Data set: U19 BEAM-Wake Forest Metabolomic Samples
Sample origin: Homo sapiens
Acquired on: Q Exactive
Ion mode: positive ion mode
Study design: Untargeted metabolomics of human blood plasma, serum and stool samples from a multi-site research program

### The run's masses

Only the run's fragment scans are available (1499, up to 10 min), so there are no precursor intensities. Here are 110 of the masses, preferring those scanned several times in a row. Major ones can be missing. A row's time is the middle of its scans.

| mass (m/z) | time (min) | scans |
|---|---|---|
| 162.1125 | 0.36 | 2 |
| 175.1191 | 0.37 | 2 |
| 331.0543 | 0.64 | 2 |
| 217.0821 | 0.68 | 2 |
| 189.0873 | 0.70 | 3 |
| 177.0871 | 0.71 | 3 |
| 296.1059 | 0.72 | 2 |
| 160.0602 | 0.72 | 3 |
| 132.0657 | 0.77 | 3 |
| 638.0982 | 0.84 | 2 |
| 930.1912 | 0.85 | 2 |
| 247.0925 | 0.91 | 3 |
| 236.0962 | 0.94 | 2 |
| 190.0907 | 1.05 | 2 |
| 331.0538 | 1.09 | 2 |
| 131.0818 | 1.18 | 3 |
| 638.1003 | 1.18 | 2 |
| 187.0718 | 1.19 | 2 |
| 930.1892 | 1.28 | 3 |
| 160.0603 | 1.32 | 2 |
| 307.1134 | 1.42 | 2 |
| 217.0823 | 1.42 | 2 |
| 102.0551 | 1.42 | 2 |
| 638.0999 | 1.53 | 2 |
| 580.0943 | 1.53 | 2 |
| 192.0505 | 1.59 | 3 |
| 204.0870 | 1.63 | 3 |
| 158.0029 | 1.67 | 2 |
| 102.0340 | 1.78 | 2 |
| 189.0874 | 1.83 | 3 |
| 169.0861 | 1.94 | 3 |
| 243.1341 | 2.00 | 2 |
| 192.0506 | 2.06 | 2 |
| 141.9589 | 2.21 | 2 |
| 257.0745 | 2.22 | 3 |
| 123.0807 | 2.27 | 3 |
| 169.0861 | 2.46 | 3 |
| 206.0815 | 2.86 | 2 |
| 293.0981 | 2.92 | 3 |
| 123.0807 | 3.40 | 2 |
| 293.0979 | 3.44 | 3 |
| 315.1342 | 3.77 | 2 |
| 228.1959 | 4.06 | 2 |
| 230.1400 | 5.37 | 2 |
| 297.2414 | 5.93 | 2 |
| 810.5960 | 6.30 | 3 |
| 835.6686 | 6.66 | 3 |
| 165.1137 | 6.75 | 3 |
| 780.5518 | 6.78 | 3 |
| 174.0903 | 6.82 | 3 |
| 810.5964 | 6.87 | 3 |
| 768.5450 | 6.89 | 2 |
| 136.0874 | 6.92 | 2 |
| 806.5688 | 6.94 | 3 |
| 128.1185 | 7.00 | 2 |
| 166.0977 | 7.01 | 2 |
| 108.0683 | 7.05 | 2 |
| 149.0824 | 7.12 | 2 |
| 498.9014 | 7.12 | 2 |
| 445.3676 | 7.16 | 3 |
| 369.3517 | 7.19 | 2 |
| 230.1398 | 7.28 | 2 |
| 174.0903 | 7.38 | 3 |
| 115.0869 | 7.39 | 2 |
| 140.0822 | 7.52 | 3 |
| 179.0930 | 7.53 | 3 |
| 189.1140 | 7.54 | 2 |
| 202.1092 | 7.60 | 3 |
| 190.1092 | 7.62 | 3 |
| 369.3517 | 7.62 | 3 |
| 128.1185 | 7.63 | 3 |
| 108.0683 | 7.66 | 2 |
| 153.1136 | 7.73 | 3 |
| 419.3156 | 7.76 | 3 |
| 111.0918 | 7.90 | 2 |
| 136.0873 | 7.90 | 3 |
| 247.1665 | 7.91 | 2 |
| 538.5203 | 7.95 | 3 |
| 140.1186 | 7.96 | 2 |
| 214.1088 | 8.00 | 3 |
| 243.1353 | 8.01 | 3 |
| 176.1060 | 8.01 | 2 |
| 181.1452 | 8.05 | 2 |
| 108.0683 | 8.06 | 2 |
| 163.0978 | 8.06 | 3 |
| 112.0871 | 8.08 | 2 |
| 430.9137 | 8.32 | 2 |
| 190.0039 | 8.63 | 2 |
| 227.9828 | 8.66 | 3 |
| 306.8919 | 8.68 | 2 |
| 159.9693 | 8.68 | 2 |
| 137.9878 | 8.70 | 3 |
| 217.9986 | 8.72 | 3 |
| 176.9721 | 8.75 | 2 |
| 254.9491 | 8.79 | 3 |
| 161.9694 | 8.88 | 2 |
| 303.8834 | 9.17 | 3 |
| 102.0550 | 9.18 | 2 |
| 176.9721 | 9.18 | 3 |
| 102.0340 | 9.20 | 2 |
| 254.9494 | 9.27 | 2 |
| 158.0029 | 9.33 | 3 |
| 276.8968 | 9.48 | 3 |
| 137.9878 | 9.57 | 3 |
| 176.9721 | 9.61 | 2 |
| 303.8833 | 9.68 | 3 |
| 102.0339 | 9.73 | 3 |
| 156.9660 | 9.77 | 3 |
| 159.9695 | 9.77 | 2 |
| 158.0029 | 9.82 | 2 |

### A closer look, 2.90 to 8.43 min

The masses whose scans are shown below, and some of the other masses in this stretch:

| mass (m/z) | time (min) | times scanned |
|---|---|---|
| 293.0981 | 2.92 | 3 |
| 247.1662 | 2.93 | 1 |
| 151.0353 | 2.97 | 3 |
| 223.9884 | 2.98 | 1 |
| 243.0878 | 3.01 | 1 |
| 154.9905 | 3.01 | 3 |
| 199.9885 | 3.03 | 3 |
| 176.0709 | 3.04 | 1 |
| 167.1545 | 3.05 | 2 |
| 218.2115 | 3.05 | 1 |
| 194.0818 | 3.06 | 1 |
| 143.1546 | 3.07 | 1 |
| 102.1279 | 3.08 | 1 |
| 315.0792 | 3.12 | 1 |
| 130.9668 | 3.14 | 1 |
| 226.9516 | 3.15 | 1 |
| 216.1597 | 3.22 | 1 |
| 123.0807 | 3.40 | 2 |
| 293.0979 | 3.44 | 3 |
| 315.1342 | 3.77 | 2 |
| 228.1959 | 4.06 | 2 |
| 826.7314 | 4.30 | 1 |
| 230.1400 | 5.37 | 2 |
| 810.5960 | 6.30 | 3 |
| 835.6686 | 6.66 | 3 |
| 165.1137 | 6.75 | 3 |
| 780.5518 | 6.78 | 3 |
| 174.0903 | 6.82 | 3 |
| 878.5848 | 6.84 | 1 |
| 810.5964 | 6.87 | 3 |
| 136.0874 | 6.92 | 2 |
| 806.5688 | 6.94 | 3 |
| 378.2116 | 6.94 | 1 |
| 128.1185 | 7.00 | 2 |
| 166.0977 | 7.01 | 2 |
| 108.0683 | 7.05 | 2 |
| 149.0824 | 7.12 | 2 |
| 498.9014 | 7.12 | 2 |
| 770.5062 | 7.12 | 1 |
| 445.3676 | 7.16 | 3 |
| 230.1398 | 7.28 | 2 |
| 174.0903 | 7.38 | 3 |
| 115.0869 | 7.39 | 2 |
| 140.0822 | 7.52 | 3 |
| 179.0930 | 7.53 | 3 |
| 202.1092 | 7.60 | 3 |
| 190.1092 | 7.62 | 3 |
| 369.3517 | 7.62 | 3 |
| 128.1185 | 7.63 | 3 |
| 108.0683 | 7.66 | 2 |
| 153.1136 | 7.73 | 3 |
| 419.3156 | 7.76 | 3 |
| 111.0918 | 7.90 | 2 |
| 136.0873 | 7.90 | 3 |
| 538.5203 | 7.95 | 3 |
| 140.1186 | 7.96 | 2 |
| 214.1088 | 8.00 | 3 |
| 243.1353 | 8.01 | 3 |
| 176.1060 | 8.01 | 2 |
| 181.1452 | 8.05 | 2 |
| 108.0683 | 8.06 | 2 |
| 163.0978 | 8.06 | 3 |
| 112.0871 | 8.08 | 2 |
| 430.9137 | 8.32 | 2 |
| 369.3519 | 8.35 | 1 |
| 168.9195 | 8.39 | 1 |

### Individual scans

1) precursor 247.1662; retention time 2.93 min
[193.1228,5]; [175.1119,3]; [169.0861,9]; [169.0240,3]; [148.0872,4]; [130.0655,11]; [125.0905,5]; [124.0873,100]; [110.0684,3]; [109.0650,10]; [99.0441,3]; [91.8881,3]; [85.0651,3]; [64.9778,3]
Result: Ion formula probably C12H19N6+. A better scan would help confirm this. (p = 0.88).
Assigned peaks: 124.0873 C6H10N3+ | 130.0655 C9H8N+ | 148.0872 C8H10N3+

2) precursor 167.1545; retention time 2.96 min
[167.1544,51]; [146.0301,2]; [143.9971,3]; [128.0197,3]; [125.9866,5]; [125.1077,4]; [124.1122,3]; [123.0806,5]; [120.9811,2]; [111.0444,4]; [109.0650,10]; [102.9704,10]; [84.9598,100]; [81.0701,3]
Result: Ion formula probably C10H19N2+. The call may need more than this one scan. Much of the strong signal is not assigned to this ion.

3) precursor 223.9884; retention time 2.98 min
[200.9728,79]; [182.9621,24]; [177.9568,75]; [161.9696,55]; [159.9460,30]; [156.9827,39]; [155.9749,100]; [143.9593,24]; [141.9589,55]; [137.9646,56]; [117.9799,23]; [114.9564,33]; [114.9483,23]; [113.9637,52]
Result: Likely inorganic or metal-containing ion. (p = 0.80)

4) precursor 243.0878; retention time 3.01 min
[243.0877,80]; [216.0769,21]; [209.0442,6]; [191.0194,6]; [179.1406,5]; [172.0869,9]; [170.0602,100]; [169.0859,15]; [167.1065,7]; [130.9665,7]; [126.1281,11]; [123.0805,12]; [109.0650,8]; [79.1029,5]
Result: Tentatively lumichrome, Cc1cc2nc3[nH]c(=O)[nH]c(=O)c3nc2cc1C (C12H10N4O2, [M+H]+). (p = 0.63). Likely class: Pteridines and derivatives.
Chance of each structure for C12H10N4O2 [M+H]+: lumichrome, Cc1cc2nc3[nH]c(=O)[nH]c(=O)c3nc2cc1C 0.63 | 8,9-dimethyl-1H-pyrimido[5,4-c]cinnoline-2,4-dione, Cc1cc2nnc3c(=O)[nH]c(=O)[nH]c3c2cc1C 0.06 | 6,9-dimethyl-1H-benzo[g]pteridine-2,4-dione, Cc1ccc(C)c2nc3c(=O)[nH]c(=O)[nH]c3nc12 0.03 | not listed 0.28
Assigned peaks: 170.0602 C11H8NO+ | 172.0869 C10H10N3+ | 216.0769 C11H10N3O2+ | 243.0877 C12H11N4O2+ precursor

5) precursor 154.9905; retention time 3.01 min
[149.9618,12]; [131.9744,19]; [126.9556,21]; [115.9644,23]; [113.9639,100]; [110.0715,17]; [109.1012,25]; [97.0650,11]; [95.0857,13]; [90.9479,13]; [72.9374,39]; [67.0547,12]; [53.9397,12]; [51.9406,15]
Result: Likely inorganic or metal-containing ion. (p = 0.80)

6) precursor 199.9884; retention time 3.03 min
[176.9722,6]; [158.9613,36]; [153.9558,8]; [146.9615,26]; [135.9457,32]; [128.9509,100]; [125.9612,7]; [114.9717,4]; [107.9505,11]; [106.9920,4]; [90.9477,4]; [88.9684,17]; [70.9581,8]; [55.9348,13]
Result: Likely inorganic or metal-containing ion. (p = 0.80)

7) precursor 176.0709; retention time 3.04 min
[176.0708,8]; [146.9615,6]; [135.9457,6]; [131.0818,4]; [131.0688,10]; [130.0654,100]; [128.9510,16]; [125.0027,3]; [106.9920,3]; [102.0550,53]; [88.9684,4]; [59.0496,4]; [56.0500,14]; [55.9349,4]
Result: Likely Indole-3-acetic acid, O=C(O)Cc1c[nH]c2ccccc12 (C10H9NO2, [M+H]+). (p = 0.86).
Chance of each structure for C10H9NO2 [M+H]+: Indole-3-acetic acid, O=C(O)Cc1c[nH]c2ccccc12 0.86 | not listed 0.14
Assigned peaks: 56.0500 C3H6N+ | 130.0654 C9H8N+ indolylmethyl (quinolinium) | 176.0708 C10H10NO2+ precursor

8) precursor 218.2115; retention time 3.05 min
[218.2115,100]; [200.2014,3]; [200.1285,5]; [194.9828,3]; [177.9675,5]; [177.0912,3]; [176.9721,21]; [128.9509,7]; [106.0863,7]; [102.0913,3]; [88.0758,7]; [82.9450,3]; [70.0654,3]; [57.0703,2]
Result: Ion formula C12H28NO2+; adduct and structure open.

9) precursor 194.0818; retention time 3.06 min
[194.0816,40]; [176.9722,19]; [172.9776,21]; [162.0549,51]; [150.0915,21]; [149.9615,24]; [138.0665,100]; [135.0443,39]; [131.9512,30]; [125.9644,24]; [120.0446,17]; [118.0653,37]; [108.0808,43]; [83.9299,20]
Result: Ion formula probably C10H12NO3+. A better scan would help confirm this.

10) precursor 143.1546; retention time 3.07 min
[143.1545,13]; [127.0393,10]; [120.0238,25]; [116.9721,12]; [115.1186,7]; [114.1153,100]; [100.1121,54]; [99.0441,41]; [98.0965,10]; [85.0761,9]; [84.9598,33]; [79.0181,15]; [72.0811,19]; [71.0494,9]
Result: C8H19N2+; most likely C8H18N2 as [M+H]+. No structure assigned. (p = 0.85).
Assigned peaks: 72.0811 C4H10N+ | 85.0761 C4H9N2+ | 98.0965 C6H12N+ | 100.1121 C6H14N+ | 143.1545 C8H19N2+ precursor

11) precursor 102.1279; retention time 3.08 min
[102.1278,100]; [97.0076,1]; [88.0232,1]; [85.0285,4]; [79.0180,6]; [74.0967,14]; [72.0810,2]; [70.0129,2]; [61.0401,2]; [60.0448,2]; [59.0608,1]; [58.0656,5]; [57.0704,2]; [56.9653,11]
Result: C6H16N+; most likely C6H15N as [M+H]+. No structure assigned.

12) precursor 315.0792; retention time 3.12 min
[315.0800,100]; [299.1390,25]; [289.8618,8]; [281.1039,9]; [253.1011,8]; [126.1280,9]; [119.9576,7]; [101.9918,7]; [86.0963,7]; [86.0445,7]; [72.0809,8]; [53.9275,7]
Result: Ion formula probably C10H16N2NaO8+. A better scan would help confirm this.

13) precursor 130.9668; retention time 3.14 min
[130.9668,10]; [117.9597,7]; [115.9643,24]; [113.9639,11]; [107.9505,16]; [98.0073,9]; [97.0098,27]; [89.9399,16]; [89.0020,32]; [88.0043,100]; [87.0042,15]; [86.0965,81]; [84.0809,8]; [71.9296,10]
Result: Unassigned.

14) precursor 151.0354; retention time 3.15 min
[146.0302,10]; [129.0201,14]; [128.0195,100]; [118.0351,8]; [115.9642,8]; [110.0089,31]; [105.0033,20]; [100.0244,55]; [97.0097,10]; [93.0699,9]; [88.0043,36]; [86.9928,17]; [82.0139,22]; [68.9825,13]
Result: Reads as magnesium adduct ion (MgC5H7N2O2+). (p = 0.79)

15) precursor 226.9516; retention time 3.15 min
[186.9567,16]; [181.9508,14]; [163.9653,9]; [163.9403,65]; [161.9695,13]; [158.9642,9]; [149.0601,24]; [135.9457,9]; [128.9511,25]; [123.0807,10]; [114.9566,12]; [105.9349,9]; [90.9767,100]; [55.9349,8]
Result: Likely salt cluster ion. A better scan would help confirm this. (p = 0.78)

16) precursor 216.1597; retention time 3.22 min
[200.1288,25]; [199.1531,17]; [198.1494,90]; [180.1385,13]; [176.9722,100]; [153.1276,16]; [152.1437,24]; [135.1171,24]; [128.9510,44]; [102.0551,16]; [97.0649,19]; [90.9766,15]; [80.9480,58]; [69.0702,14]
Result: Ion formula C11H22NO3+; adduct and structure open. (p = 0.92).
Assigned peaks: 69.0702 C5H9+ | 97.0649 C6H9O+ | 102.0551 C4H8NO2+ | 135.1171 C10H15+ | 152.1437 C10H18N+ | 153.1276 C10H17O+ | 180.1385 C11H18NO+ | 198.1494 C11H20NO2+ | 200.1288 C10H18NO3+

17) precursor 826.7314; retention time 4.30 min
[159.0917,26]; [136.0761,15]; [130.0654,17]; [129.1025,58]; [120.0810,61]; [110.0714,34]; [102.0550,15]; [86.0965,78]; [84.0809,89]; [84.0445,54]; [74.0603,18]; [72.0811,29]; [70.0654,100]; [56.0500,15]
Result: By mass alone: 159.0917 C10H11N2+, 136.0761 C8H10NO+, 130.0654 C9H8N+, 129.1025 C6H13N2O+, 120.0810 C8H10N+, 110.0714 C5H8N3+, 102.0550 C4H8NO2+, 86.0965 C5H12N+, 84.0809 C5H10N+, 84.0445 C4H6NO+, 74.0603 C3H8NO+, 72.0811 C4H10N+, 70.0654 C4H8N+, 56.0500 C3H6N+.

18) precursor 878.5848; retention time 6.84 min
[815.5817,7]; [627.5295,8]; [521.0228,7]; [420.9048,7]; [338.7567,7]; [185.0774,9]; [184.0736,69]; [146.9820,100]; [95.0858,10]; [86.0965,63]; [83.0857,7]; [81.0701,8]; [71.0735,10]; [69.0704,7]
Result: Ion formula probably C47H86NNaO10P+. Another ion of the same compound would help confirm this. (p = 0.81).
Assigned peaks: 69.0704 C5H9+ | 81.0701 C6H9+ | 83.0857 C6H11+ | 86.0965 C5H12N+ | 95.0858 C7H11+ | 146.9820 C2H5NaO4P+ | 815.5817 C45H84O10P+

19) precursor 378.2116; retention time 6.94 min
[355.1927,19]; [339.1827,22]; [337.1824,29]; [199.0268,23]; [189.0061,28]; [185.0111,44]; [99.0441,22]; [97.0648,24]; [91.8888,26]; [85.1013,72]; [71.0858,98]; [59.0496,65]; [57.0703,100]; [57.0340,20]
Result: By mass alone: 99.0441 C5H7O2+, 97.0648 C6H9O+, 85.1013 C6H13+, 71.0858 C5H11+, 59.0496 C3H7O+, 57.0703 C4H9+, 57.0340 C3H5O+. Ranked ion formulas (unconfirmed): C17H32NO8+, score 0.14.

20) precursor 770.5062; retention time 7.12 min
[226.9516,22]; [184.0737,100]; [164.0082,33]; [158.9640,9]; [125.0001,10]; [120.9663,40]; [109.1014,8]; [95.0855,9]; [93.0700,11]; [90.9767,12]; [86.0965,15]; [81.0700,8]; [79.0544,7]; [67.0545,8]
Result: By mass alone: 109.1014 C8H13+, 95.0855 C7H11+, 93.0700 C7H9+, 86.0965 C5H12N+, 81.0700 C6H9+, 79.0544 C6H7+, 67.0545 C5H7+.

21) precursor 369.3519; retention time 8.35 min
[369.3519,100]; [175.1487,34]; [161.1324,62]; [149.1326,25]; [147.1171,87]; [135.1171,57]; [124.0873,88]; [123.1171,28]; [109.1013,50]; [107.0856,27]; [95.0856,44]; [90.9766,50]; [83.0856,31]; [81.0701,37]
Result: Ion formula C27H45+; adduct and structure open. (p = 1.00). Likely class: Steroids and steroid derivatives.
Chance of each structure: Cholestan-3-One, CC(C)CCCC(C)C1CCC2C3CCC4CC(=O)CCC4(C)C3CCC12C as [M+H-H2O]+ 0.18 | 5-beta-cholestan-3-beta,6-beta-diol, CC(C)CCCC(C)C1CCC2C3CC(O)C4CC(O)CCC4(C)C3CCC12C as [M+H-2H2O]+ 0.07 | 5beta-cholestane-3alpha,7alpha-diol, CC(C)CCCC(C)C1CCC2C3C(O)CC4CC(O)CCC4(C)C3CCC12C as [M+H-2H2O]+ 0.06 | 5alpha-Hydroxycholesterol, CC(C)CCCC(C)C1CCC2C3CCC4(O)CC(O)CCC4(C)C3CCC12C as [M+H-2H2O]+ 0.06 | CC(C)CCCC(C)C1CCC2C3CCC4CC(O)CC(O)C4(C)C3CCC12C as [M+H-2H2O]+ 0.05 | not listed 0.58
Assigned peaks: 81.0701 C6H9+ | 83.0856 C6H11+ | 95.0856 C7H11+ | 107.0856 C8H11+ | 109.1013 C8H13+ | 123.1171 C9H15+ | 135.1171 C10H15+ | 147.1171 C11H15+ | 149.1326 C11H17+ | 161.1324 C12H17+ | 175.1487 C13H19+ | 369.3519 C27H45+ precursor

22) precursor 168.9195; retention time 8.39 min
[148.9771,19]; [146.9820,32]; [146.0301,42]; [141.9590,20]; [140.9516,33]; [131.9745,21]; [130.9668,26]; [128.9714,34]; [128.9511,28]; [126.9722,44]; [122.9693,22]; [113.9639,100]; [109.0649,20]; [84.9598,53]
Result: Likely inorganic or metal-containing ion. (p = 0.65)

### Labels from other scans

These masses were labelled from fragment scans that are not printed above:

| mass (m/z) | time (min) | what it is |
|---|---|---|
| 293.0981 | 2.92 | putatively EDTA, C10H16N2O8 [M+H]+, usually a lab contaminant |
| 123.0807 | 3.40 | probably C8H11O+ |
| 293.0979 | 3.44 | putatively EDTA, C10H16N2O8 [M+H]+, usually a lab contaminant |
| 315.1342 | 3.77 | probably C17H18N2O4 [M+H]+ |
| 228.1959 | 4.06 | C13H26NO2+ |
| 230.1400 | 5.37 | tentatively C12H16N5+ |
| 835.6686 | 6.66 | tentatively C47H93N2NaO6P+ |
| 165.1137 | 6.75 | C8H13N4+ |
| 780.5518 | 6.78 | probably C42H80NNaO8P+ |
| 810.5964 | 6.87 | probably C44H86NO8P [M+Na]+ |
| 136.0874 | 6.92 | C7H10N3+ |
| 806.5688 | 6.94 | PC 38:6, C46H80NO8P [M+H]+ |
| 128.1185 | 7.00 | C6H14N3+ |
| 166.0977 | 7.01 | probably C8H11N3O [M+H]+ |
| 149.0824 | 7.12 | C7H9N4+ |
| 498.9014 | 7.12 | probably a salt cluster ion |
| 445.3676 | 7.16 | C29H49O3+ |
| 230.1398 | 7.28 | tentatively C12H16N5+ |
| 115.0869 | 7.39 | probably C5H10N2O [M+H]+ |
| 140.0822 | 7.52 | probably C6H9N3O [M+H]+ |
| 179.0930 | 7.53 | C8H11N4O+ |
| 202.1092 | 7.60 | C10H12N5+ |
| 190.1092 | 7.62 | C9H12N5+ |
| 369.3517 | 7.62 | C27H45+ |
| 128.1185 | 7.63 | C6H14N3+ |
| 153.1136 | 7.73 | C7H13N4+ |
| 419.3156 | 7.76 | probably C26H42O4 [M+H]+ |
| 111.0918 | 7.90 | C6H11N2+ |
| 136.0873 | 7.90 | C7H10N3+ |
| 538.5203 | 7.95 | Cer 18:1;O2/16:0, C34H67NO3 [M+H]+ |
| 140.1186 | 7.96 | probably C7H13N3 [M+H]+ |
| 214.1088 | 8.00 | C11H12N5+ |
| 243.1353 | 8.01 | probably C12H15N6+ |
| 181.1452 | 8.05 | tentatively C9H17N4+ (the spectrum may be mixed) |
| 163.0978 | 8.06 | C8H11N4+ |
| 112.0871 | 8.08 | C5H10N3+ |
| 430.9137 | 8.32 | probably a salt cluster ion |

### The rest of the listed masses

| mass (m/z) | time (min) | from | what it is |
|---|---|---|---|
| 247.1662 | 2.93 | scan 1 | tentatively C12H19N6+ |
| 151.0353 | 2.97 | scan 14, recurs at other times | probably a magnesium adduct ion (perhaps background, or a peak's tail) |
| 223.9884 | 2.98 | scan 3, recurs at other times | probably an inorganic or metal-containing ion (perhaps background, or a peak's tail) |
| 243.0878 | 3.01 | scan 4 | tentatively lumichrome, C12H10N4O2 [M+H]+ |
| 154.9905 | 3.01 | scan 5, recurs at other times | probably an inorganic or metal-containing ion (perhaps background, or a peak's tail) |
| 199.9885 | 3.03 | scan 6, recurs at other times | probably an inorganic or metal-containing ion (perhaps background, or a peak's tail) |
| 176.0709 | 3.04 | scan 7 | likely Indole-3-acetic acid, C10H9NO2 [M+H]+ |
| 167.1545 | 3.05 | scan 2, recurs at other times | tentatively C10H19N2+ (the spectrum may be mixed) (perhaps background, or a peak's tail) |
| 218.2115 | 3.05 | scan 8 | probably C12H28NO2+ |
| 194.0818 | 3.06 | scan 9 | tentatively C10H12NO3+ |
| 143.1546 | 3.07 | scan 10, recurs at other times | probably C8H18N2 [M+H]+ (perhaps background, or a peak's tail) |
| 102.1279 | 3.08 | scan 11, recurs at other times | probably C6H15N [M+H]+ (perhaps background, or a peak's tail) |
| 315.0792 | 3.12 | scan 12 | tentatively C10H16N2NaO8+ |
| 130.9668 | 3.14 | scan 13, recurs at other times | not assigned (perhaps background, or a peak's tail) |
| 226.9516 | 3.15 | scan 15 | probably a salt cluster ion |
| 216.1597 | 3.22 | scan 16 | C11H22NO3+ |
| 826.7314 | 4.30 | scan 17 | not assigned |
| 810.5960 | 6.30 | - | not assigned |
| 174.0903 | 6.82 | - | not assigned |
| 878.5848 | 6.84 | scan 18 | tentatively C47H86NNaO10P+ |
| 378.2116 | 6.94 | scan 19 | not assigned |
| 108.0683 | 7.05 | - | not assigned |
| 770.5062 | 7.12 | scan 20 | not assigned |
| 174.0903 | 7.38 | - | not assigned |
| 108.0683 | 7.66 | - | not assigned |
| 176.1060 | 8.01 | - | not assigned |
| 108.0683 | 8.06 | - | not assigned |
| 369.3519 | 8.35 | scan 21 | C27H45+ |
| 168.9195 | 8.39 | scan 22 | probably an inorganic or metal-containing ion |